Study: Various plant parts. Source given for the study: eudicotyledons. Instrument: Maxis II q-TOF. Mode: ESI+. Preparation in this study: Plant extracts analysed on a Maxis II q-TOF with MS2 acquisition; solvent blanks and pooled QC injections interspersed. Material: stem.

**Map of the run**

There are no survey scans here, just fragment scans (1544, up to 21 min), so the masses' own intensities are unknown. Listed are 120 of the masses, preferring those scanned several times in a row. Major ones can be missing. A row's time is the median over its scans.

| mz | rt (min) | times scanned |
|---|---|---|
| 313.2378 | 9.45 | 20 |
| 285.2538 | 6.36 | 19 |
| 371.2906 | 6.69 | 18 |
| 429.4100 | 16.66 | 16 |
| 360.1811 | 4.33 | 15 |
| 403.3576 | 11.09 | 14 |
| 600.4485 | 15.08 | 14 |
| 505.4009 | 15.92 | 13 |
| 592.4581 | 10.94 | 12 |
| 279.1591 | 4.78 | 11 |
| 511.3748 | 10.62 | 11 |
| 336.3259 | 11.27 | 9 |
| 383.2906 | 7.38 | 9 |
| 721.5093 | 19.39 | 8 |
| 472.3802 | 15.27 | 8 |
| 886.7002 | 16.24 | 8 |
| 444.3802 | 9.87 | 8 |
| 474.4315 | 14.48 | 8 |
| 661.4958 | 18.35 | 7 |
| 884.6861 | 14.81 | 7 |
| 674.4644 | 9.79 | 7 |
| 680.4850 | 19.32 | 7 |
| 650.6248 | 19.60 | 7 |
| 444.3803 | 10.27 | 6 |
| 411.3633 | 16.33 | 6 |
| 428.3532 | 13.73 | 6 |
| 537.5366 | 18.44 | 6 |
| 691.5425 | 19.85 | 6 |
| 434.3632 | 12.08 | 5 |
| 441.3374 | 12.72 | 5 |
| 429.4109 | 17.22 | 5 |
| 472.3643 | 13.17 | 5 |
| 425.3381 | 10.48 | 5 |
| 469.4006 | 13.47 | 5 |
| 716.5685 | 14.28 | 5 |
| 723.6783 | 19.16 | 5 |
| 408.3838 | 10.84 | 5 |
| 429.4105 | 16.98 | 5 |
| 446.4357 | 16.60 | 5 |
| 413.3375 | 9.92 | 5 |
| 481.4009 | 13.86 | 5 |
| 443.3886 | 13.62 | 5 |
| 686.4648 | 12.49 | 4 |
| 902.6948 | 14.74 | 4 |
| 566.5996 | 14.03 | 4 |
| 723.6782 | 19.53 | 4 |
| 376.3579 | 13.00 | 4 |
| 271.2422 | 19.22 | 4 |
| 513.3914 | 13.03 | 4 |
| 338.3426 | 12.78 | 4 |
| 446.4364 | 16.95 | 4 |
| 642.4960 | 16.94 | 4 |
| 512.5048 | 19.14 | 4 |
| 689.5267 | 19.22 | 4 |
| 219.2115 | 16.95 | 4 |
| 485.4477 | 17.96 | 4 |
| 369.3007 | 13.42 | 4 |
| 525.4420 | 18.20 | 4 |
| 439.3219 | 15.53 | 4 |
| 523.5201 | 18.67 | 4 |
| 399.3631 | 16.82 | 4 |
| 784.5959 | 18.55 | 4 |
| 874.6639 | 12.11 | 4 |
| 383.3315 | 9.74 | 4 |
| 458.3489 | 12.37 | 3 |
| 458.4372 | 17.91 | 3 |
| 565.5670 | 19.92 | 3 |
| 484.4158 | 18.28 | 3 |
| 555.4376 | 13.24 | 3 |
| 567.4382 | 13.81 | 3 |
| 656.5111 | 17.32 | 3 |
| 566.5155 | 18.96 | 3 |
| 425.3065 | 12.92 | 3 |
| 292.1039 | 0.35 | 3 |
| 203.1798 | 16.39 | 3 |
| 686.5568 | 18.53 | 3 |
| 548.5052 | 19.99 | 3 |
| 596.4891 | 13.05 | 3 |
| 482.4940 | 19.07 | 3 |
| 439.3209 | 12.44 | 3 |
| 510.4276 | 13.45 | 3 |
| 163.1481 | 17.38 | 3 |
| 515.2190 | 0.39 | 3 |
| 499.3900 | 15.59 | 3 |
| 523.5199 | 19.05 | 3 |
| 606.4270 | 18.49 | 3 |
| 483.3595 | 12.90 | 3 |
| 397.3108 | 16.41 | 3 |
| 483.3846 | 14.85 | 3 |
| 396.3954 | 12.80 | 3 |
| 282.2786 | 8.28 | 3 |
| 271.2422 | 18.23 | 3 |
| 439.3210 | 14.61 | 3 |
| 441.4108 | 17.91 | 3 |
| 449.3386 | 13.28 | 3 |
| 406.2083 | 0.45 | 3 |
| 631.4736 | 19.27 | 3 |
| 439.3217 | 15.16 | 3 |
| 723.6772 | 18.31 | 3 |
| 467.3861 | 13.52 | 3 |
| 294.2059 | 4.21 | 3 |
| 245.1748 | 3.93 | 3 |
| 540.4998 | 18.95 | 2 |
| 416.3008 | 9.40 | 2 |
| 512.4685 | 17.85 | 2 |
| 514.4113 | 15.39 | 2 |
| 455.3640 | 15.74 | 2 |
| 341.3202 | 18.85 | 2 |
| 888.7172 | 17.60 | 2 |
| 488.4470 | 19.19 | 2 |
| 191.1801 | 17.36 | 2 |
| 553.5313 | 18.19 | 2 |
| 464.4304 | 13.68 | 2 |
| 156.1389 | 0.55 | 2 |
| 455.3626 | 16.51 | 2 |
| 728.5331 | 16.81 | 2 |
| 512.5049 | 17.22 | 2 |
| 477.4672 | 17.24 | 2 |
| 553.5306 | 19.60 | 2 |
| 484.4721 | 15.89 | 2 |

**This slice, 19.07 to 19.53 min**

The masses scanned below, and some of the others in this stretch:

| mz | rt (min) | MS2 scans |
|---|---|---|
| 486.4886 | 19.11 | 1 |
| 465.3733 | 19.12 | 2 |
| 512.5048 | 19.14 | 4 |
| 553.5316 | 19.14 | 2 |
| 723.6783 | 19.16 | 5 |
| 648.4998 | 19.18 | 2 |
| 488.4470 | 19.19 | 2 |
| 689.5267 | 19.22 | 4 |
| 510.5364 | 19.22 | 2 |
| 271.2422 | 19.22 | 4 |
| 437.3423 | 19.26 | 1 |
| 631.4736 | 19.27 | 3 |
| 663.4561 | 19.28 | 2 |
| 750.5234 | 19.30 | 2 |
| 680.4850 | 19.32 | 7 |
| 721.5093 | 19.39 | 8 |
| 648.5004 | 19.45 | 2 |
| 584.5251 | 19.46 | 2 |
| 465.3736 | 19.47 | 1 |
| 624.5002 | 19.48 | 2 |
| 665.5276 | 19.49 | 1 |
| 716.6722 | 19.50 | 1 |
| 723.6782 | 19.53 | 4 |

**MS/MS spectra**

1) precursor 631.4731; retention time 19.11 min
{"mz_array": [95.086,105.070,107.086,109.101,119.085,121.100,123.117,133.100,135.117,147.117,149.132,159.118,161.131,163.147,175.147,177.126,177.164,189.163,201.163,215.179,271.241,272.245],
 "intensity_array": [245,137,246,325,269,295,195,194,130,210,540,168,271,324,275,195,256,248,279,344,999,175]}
Fragments with one fitting formula: 147.117 C11H15+, 119.085 C9H11+, 109.101 C8H13+, 107.086 C8H11+, 105.070 C8H9+, 95.086 C7H11+.

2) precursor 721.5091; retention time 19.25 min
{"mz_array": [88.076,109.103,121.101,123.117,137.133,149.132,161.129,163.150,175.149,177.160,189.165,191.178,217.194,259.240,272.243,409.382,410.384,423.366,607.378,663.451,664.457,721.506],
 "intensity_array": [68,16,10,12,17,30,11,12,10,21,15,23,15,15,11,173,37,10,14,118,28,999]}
Fragments with one fitting formula: 137.133 C10H17+, 88.076 C4H10NO+.

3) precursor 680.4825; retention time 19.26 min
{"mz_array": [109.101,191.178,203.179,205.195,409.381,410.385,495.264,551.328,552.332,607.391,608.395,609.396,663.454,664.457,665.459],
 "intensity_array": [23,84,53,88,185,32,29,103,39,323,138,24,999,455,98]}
Tentative composition C42H67NO4P+. This ion alone may not settle the call. Estimated probability 0.88.
Peak formulas, by exact mass:
  191.178 C14H23+
  203.179 C15H23+
  205.195 C15H25+
  409.381 C30H49+
  551.328 C34H48O4P+ (loss of C8H19N)
  607.391 C38H56O4P+ (loss of C4H11N)
  663.454 C42H64O4P+ (loss of NH3)

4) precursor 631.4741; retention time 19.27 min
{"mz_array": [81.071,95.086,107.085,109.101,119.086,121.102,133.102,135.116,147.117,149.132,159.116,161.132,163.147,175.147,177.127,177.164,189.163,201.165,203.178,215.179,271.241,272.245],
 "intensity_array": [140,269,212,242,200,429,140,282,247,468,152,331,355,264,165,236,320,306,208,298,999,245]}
Fragments with one fitting formula: 161.132 C12H17+, 147.117 C11H15+, 133.102 C10H13+, 119.086 C9H11+, 109.101 C8H13+, 107.085 C8H11+, 95.086 C7H11+, 81.071 C6H9+. Tentative formulas, best first: C42H63O4+ 0.28; C35H67O9+ 0.12; C39H67O4S+ 0.08.

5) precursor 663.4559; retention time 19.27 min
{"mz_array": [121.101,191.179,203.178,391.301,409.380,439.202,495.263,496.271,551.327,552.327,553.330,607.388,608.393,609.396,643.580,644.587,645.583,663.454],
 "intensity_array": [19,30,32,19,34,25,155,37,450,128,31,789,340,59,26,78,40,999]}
[M+H]+ of C42H63O4P, probably Tris(2,4-di-tert-butylphenyl)phosphate, CC(C)(C)c1ccc(OP(=O)(Oc2ccc(C(C)(C)C)cc2C(C)(C)C)Oc2ccc(C(C)(C)C)cc2C(C)(C)C)c(C(C)(C)C)c1. Estimated probability 0.87. Likely class: Organic phosphoric acids and derivatives.
Chance of each structure for C42H63O4P [M+H]+:
  Tris(2,4-di-tert-butylphenyl)phosphate, CC(C)(C)c1ccc(OP(=O)(Oc2ccc(C(C)(C)C)cc2C(C)(C)C)Oc2ccc(C(C)(C)C)cc2C(C)(C)C)c(C(C)(C)C)c1 (87%)
  not listed (13%)
Peak formulas, by exact mass:
  409.380 C30H49+
  495.263 C30H40O4P+ (loss of C12H24)
  551.327 C34H48O4P+ (loss of C8H16)
  607.388 C38H56O4P+ (loss of C4H8)
  663.454 precursor

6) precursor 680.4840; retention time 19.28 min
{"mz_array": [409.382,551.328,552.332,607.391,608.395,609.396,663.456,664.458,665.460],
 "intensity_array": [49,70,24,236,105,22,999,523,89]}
Appears at about the same time as scan 5, and together they fit one molecule, C42H63O4P, as [M+H]+ there and [M+NH4]+ here. Going by this scan only: Losses from the precursor: NH3 to 663.456. Tentative formulas, best first: C42H67NO4P+ 0.14.

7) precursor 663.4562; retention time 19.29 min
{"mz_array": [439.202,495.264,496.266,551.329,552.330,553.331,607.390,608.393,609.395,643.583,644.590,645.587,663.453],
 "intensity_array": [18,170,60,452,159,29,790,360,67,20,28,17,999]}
[M+H]+, C42H63O4P, CC(C)(C)c1ccc(OP(=O)(Oc2ccc(C(C)(C)C)cc2C(C)(C)C)Oc2ccc(C(C)(C)C)cc2C(C)(C)C)c(C(C)(C)C)c1, Tris(2,4-di-tert-butylphenyl)phosphate [level 2].
Peak formulas, by exact mass:
  439.202 C26H32O4P+
  495.264 C30H40O4P+ (loss of C12H24)
  551.329 C34H48O4P+ (loss of C8H16)
  607.390 C38H56O4P+ (loss of C4H8)
  663.453 precursor

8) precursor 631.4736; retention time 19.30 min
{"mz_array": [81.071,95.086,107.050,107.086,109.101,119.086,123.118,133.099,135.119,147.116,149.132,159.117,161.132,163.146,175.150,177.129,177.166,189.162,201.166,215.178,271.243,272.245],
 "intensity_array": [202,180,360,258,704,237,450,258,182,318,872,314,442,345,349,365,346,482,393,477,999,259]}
Fragments with one fitting formula: 161.132 C12H17+, 159.117 C12H15+, 147.116 C11H15+, 119.086 C9H11+, 109.101 C8H13+, 107.086 C8H11+, 107.050 C7H7O+, 95.086 C7H11+, 81.071 C6H9+.

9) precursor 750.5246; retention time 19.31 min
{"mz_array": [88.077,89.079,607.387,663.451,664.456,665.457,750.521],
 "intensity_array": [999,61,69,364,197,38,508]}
Fragments with one fitting formula: 88.077 C4H10NO+. Tentative formulas, best first: C39H77NO10P+ 0.11.

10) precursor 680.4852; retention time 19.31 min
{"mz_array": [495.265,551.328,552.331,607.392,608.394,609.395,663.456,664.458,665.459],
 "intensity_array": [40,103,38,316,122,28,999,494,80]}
Appears at about the same time as scan 5, and together they fit one molecule, C42H63O4P, as [M+H]+ there and [M+NH4]+ here. Tentatively Tris(2,4-di-tert-butylphenyl)phosphate, CC(C)(C)c1ccc(OP(=O)(Oc2ccc(C(C)(C)C)cc2C(C)(C)C)Oc2ccc(C(C)(C)C)cc2C(C)(C)C)c(C(C)(C)C)c1 (C42H63O4P, [M+NH4]+). Estimated probability 0.67.
Chance of each structure for C42H63O4P [M+NH4]+:
  Tris(2,4-di-tert-butylphenyl)phosphate, CC(C)(C)c1ccc(OP(=O)(Oc2ccc(C(C)(C)C)cc2C(C)(C)C)Oc2ccc(C(C)(C)C)cc2C(C)(C)C)c(C(C)(C)C)c1 (67%)
  not listed (33%)
Peak formulas, by exact mass:
  551.328 C34H48O4P+ (loss of C8H19N)
  607.392 C38H56O4P+ (loss of C4H11N)
  663.456 C42H64O4P+ (loss of NH3)

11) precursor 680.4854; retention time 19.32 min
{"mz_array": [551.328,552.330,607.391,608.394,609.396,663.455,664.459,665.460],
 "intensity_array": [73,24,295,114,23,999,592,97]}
Elutes with scan 5, and together they fit one molecule, C42H63O4P, as [M+H]+ there and [M+NH4]+ here. Going by this scan only: Losses from the precursor: NH3 to 663.455. Tentative formulas, best first: C42H67NO4P+ 0.09.

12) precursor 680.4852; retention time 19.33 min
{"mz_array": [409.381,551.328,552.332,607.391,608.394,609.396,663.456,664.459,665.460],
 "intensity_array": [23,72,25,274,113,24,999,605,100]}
Elutes with scan 5, and the two masses fit one molecule, C42H63O4P, as [M+H]+ there and [M+NH4]+ here. Tentatively Tris(2,4-di-tert-butylphenyl)phosphate, CC(C)(C)c1ccc(OP(=O)(Oc2ccc(C(C)(C)C)cc2C(C)(C)C)Oc2ccc(C(C)(C)C)cc2C(C)(C)C)c(C(C)(C)C)c1 (C42H63O4P, [M+NH4]+). Estimated probability 0.67.
Chance of each structure for C42H63O4P [M+NH4]+:
  Tris(2,4-di-tert-butylphenyl)phosphate, CC(C)(C)c1ccc(OP(=O)(Oc2ccc(C(C)(C)C)cc2C(C)(C)C)Oc2ccc(C(C)(C)C)cc2C(C)(C)C)c(C(C)(C)C)c1 (67%)
  not listed (33%)
Peak formulas, by exact mass:
  551.328 C34H48O4P+ (loss of C8H19N)
  607.391 C38H56O4P+ (loss of C4H11N)
  663.456 C42H64O4P+ (loss of NH3)
  664.459 C42H65O4P+•

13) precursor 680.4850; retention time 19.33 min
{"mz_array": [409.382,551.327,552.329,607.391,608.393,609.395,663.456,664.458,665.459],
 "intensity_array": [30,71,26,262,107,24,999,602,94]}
Comes out with scan 5, and together they fit one molecule, C42H63O4P, as [M+H]+ there and [M+NH4]+ here. Tentatively Tris(2,4-di-tert-butylphenyl)phosphate, CC(C)(C)c1ccc(OP(=O)(Oc2ccc(C(C)(C)C)cc2C(C)(C)C)Oc2ccc(C(C)(C)C)cc2C(C)(C)C)c(C(C)(C)C)c1 (C42H63O4P, [M+NH4]+). A better scan would help confirm this. Estimated probability 0.68.
Chance of each structure for C42H63O4P [M+NH4]+:
  Tris(2,4-di-tert-butylphenyl)phosphate, CC(C)(C)c1ccc(OP(=O)(Oc2ccc(C(C)(C)C)cc2C(C)(C)C)Oc2ccc(C(C)(C)C)cc2C(C)(C)C)c(C(C)(C)C)c1 (68%)
  not listed (32%)
Peak formulas, by exact mass:
  551.327 C34H48O4P+ (loss of C8H19N)
  607.391 C38H56O4P+ (loss of C4H11N)
  663.456 C42H64O4P+ (loss of NH3)
  664.458 C42H65O4P+•

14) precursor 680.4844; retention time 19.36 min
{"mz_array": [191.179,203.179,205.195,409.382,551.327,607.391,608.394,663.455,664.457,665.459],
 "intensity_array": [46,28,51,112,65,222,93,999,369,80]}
Comes out with scan 5, and together they fit one molecule, C42H63O4P, as [M+H]+ there and [M+NH4]+ here. Tentatively Tris(2,4-di-tert-butylphenyl)phosphate, CC(C)(C)c1ccc(OP(=O)(Oc2ccc(C(C)(C)C)cc2C(C)(C)C)Oc2ccc(C(C)(C)C)cc2C(C)(C)C)c(C(C)(C)C)c1 (C42H63O4P, [M+NH4]+). A better scan would help confirm this. Estimated probability 0.61.
Chance of each structure for C42H63O4P [M+NH4]+:
  Tris(2,4-di-tert-butylphenyl)phosphate, CC(C)(C)c1ccc(OP(=O)(Oc2ccc(C(C)(C)C)cc2C(C)(C)C)Oc2ccc(C(C)(C)C)cc2C(C)(C)C)c(C(C)(C)C)c1 (61%)
  not listed (39%)
Peak formulas, by exact mass:
  191.179 C14H23+
  205.195 C15H25+
  409.382 C30H49+
  551.327 C34H48O4P+ (loss of C8H19N)
  607.391 C38H56O4P+ (loss of C4H11N)
  663.455 C42H64O4P+ (loss of NH3)

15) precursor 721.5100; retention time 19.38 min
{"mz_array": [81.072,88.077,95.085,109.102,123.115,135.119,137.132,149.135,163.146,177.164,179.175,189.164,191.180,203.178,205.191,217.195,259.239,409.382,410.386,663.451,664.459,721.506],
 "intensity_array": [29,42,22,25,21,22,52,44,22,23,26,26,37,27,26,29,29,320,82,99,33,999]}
Fragments with one fitting formula: 137.132 C10H17+, 109.102 C8H13+, 88.077 C4H10NO+.

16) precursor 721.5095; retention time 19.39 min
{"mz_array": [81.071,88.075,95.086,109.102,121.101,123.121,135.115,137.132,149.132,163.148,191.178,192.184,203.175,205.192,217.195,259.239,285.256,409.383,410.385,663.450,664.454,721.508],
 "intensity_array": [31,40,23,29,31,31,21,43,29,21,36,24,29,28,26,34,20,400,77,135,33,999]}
Fragments with one fitting formula: 109.102 C8H13+, 95.086 C7H11+, 88.075 C4H10NO+.

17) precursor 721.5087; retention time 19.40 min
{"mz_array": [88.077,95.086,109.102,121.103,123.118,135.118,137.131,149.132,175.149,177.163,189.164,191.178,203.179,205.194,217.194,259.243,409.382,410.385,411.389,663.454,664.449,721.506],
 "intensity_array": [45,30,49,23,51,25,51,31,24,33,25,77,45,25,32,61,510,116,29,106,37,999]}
Fragments with one fitting formula: 109.102 C8H13+, 95.086 C7H11+, 88.077 C4H10NO+.

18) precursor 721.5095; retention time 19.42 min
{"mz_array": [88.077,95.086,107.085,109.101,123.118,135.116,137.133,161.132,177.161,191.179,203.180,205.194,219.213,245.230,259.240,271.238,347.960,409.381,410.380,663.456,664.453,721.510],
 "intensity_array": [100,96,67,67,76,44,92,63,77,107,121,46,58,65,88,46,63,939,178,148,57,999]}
Fragments with one fitting formula: 161.132 C12H17+, 137.133 C10H17+, 109.101 C8H13+, 95.086 C7H11+, 88.077 C4H10NO+.

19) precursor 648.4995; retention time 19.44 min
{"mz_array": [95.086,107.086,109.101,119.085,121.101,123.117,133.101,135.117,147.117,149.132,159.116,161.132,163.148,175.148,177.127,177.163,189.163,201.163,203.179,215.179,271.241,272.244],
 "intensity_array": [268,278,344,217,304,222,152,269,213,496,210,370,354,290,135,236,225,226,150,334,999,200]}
Likely formula C42H62O4 ([M+NH4]+, ion C42H66NO4+). Estimated probability 0.98.
Chance of each structure for C42H62O4 [M+NH4]+:
  C=CC1(C)CCC2C(=CCC3C(C)(COC(=O)C(=O)OCC4(C)CCCC5(C)C6CCC(C)(C=C)CC6=CCC45)CCCC23C)C1 (in silico) (13%)
  not listed (87%)
Peak formulas, by exact mass:
  95.086 C7H11+
  107.086 C8H11+
  109.101 C8H13+
  119.085 C9H11+
  133.101 C10H13+
  147.117 C11H15+
  159.116 C12H15+
  161.132 C12H17+
  175.148 C13H19+
  177.127 C12H17O+
  177.163 C13H21+
  189.163 C14H21+
  201.163 C15H21+
  203.179 C15H23+
  215.179 C16H23+
  271.241 C20H31+

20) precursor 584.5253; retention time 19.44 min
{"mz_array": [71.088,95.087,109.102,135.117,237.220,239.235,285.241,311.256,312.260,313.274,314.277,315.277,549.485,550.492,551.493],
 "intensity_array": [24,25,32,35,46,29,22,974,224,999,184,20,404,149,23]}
[M+NH4]+ of DG 16:0_16:1, C35H66O5 (rule-based lipid annotation).
Peak formulas, by exact mass:
  237.220 C16H29O+
  311.256 C19H35O3+
  313.274 C19H37O3+
  549.485 C35H65O4+ (loss of H2O + NH3)

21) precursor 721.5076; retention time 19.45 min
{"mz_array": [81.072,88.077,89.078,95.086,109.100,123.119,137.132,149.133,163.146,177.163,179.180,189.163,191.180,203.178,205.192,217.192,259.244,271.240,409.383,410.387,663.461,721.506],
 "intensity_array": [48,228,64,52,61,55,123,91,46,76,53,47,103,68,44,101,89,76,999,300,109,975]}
Fragments with one fitting formula: 137.132 C10H17+, 95.086 C7H11+.

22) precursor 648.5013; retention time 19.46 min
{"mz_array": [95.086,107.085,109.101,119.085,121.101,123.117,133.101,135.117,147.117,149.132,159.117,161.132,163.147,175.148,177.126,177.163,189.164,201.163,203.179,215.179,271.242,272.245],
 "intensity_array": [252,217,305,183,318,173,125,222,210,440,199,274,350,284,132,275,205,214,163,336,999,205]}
Likely formula C42H62O4 ([M+NH4]+, ion C42H66NO4+). Estimated probability 0.98.
Chance of each structure for C42H62O4 [M+NH4]+:
  C=CC1(C)CCC2C(=CCC3C(C)(COC(=O)C(=O)OCC4(C)CCCC5(C)C6CCC(C)(C=C)CC6=CCC45)CCCC23C)C1 (in silico) (13%)
  not listed (87%)
Peak formulas, by exact mass:
  95.086 C7H11+
  107.085 C8H11+
  109.101 C8H13+
  119.085 C9H11+
  133.101 C10H13+
  147.117 C11H15+
  159.117 C12H15+
  161.132 C12H17+
  175.148 C13H19+
  177.126 C12H17O+
  177.163 C13H21+
  189.164 C14H21+
  201.163 C15H21+
  203.179 C15H23+
  215.179 C16H23+
  271.242 C20H31+

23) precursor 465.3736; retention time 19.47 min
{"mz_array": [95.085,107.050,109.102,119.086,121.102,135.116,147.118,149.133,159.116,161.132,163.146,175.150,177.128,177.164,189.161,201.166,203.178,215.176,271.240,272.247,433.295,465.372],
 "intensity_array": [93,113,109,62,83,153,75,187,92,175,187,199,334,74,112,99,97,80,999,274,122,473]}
Tentative composition C32H49O2+. Estimated probability 0.62.
Peak formulas, by exact mass:
  95.085 C7H11+
  107.050 C7H7O+
  109.102 C8H13+
  119.086 C9H11+
  147.118 C11H15+
  159.116 C12H15+
  161.132 C12H17+
  177.128 C12H17O+
  177.164 C13H21+
  271.240 C20H31+ (loss of C12H18O2)
  465.372 precursor

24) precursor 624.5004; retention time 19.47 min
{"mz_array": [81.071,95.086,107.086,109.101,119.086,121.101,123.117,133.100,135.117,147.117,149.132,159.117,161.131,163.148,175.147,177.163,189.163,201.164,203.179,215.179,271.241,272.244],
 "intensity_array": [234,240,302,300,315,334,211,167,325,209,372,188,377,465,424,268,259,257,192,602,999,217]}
Likely formula C40H62O4 ([M+NH4]+, ion C40H66NO4+). Estimated probability 0.94. Likely class: Prenol lipids.
Peak formulas, by exact mass:
  95.086 C7H11+
  107.086 C8H11+
  109.101 C8H13+
  119.086 C9H11+
  133.100 C10H13+
  147.117 C11H15+
  159.117 C12H15+
  161.131 C12H17+
  175.147 C13H19+
  177.163 C13H21+
  189.163 C14H21+
  201.164 C15H21+
  203.179 C15H23+
  215.179 C16H23+
  271.241 C20H31+

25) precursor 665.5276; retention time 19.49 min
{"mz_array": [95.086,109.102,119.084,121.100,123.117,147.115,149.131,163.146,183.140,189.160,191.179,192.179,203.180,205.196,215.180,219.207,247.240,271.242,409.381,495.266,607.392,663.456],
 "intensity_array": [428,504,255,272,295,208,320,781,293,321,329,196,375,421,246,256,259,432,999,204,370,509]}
Fragments with one fitting formula: 95.086 C7H11+.

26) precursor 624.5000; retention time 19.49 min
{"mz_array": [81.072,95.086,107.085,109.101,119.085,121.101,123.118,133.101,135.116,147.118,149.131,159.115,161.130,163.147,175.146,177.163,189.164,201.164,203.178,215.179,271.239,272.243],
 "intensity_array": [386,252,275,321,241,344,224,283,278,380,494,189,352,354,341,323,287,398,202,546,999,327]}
Likely formula C40H62O4 ([M+NH4]+, ion C40H66NO4+). Estimated probability 0.94.
Peak formulas, by exact mass:
  95.086 C7H11+
  107.085 C8H11+
  109.101 C8H13+
  119.085 C9H11+
  133.101 C10H13+
  147.118 C11H15+
  177.163 C13H21+
  189.164 C14H21+
  201.164 C15H21+
  203.178 C15H23+
  215.179 C16H23+

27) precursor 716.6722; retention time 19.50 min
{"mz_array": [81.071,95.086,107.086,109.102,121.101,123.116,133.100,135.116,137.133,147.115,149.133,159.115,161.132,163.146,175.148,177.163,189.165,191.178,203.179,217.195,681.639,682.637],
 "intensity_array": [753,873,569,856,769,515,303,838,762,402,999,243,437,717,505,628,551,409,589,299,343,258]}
Tentative formulas, best first: C50H86NO+ 0.87. Under C50H86NO+: peaks explained: 217.195 C16H25+, 203.179 C15H23+, 191.178 C14H23+, 189.165 C14H21+, 177.163 C13H21+, 175.148 C13H19+, 161.132 C12H17+, 137.133 C10H17+, 133.100 C10H13+, 109.102 C8H13+, 107.086 C8H11+, 95.086 C7H11+.

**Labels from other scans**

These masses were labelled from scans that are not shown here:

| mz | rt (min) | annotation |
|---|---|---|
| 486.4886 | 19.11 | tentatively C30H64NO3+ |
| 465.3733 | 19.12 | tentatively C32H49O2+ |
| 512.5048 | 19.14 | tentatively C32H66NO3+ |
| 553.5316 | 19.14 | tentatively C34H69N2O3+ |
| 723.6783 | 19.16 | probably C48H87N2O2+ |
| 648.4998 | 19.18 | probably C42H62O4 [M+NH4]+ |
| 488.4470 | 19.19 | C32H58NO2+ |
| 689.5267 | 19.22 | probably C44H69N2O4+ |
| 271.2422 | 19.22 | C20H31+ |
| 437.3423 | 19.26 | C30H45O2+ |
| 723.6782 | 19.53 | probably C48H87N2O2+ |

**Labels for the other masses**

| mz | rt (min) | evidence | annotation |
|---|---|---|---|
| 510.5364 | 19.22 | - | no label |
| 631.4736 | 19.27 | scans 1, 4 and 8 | no label |
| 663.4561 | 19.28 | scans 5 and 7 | likely Tris(2,4-di-tert-butylphenyl)phosphate, C42H63O4P [M+H]+, usually a lab contaminant |
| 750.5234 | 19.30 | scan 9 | no label |
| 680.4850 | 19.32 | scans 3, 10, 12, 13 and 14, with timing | probably [M+NH4]+ of the molecule that gives 663.4561 (likely Tris(2,4-di-tert-butylphenyl)phosphate), usually a lab contaminant |
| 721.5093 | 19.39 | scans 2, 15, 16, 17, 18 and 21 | no label |
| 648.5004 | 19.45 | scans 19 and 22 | probably C42H62O4 [M+NH4]+ |
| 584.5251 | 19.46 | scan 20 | DG 16:0_16:1, C35H66O5 [M+NH4]+ |
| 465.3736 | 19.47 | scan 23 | tentatively C32H49O2+ |
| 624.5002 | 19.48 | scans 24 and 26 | probably C40H62O4 [M+NH4]+ |
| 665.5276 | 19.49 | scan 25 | no label |
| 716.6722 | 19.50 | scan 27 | no label |

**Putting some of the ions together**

- At 19.28 min, 2 masses probably come from one molecule, likely Tris(2,4-di-tert-butylphenyl)phosphate (C42H63O4P), usually a lab contaminant: 663.4561 [M+H]+ and 680.4850 [M+NH4]+.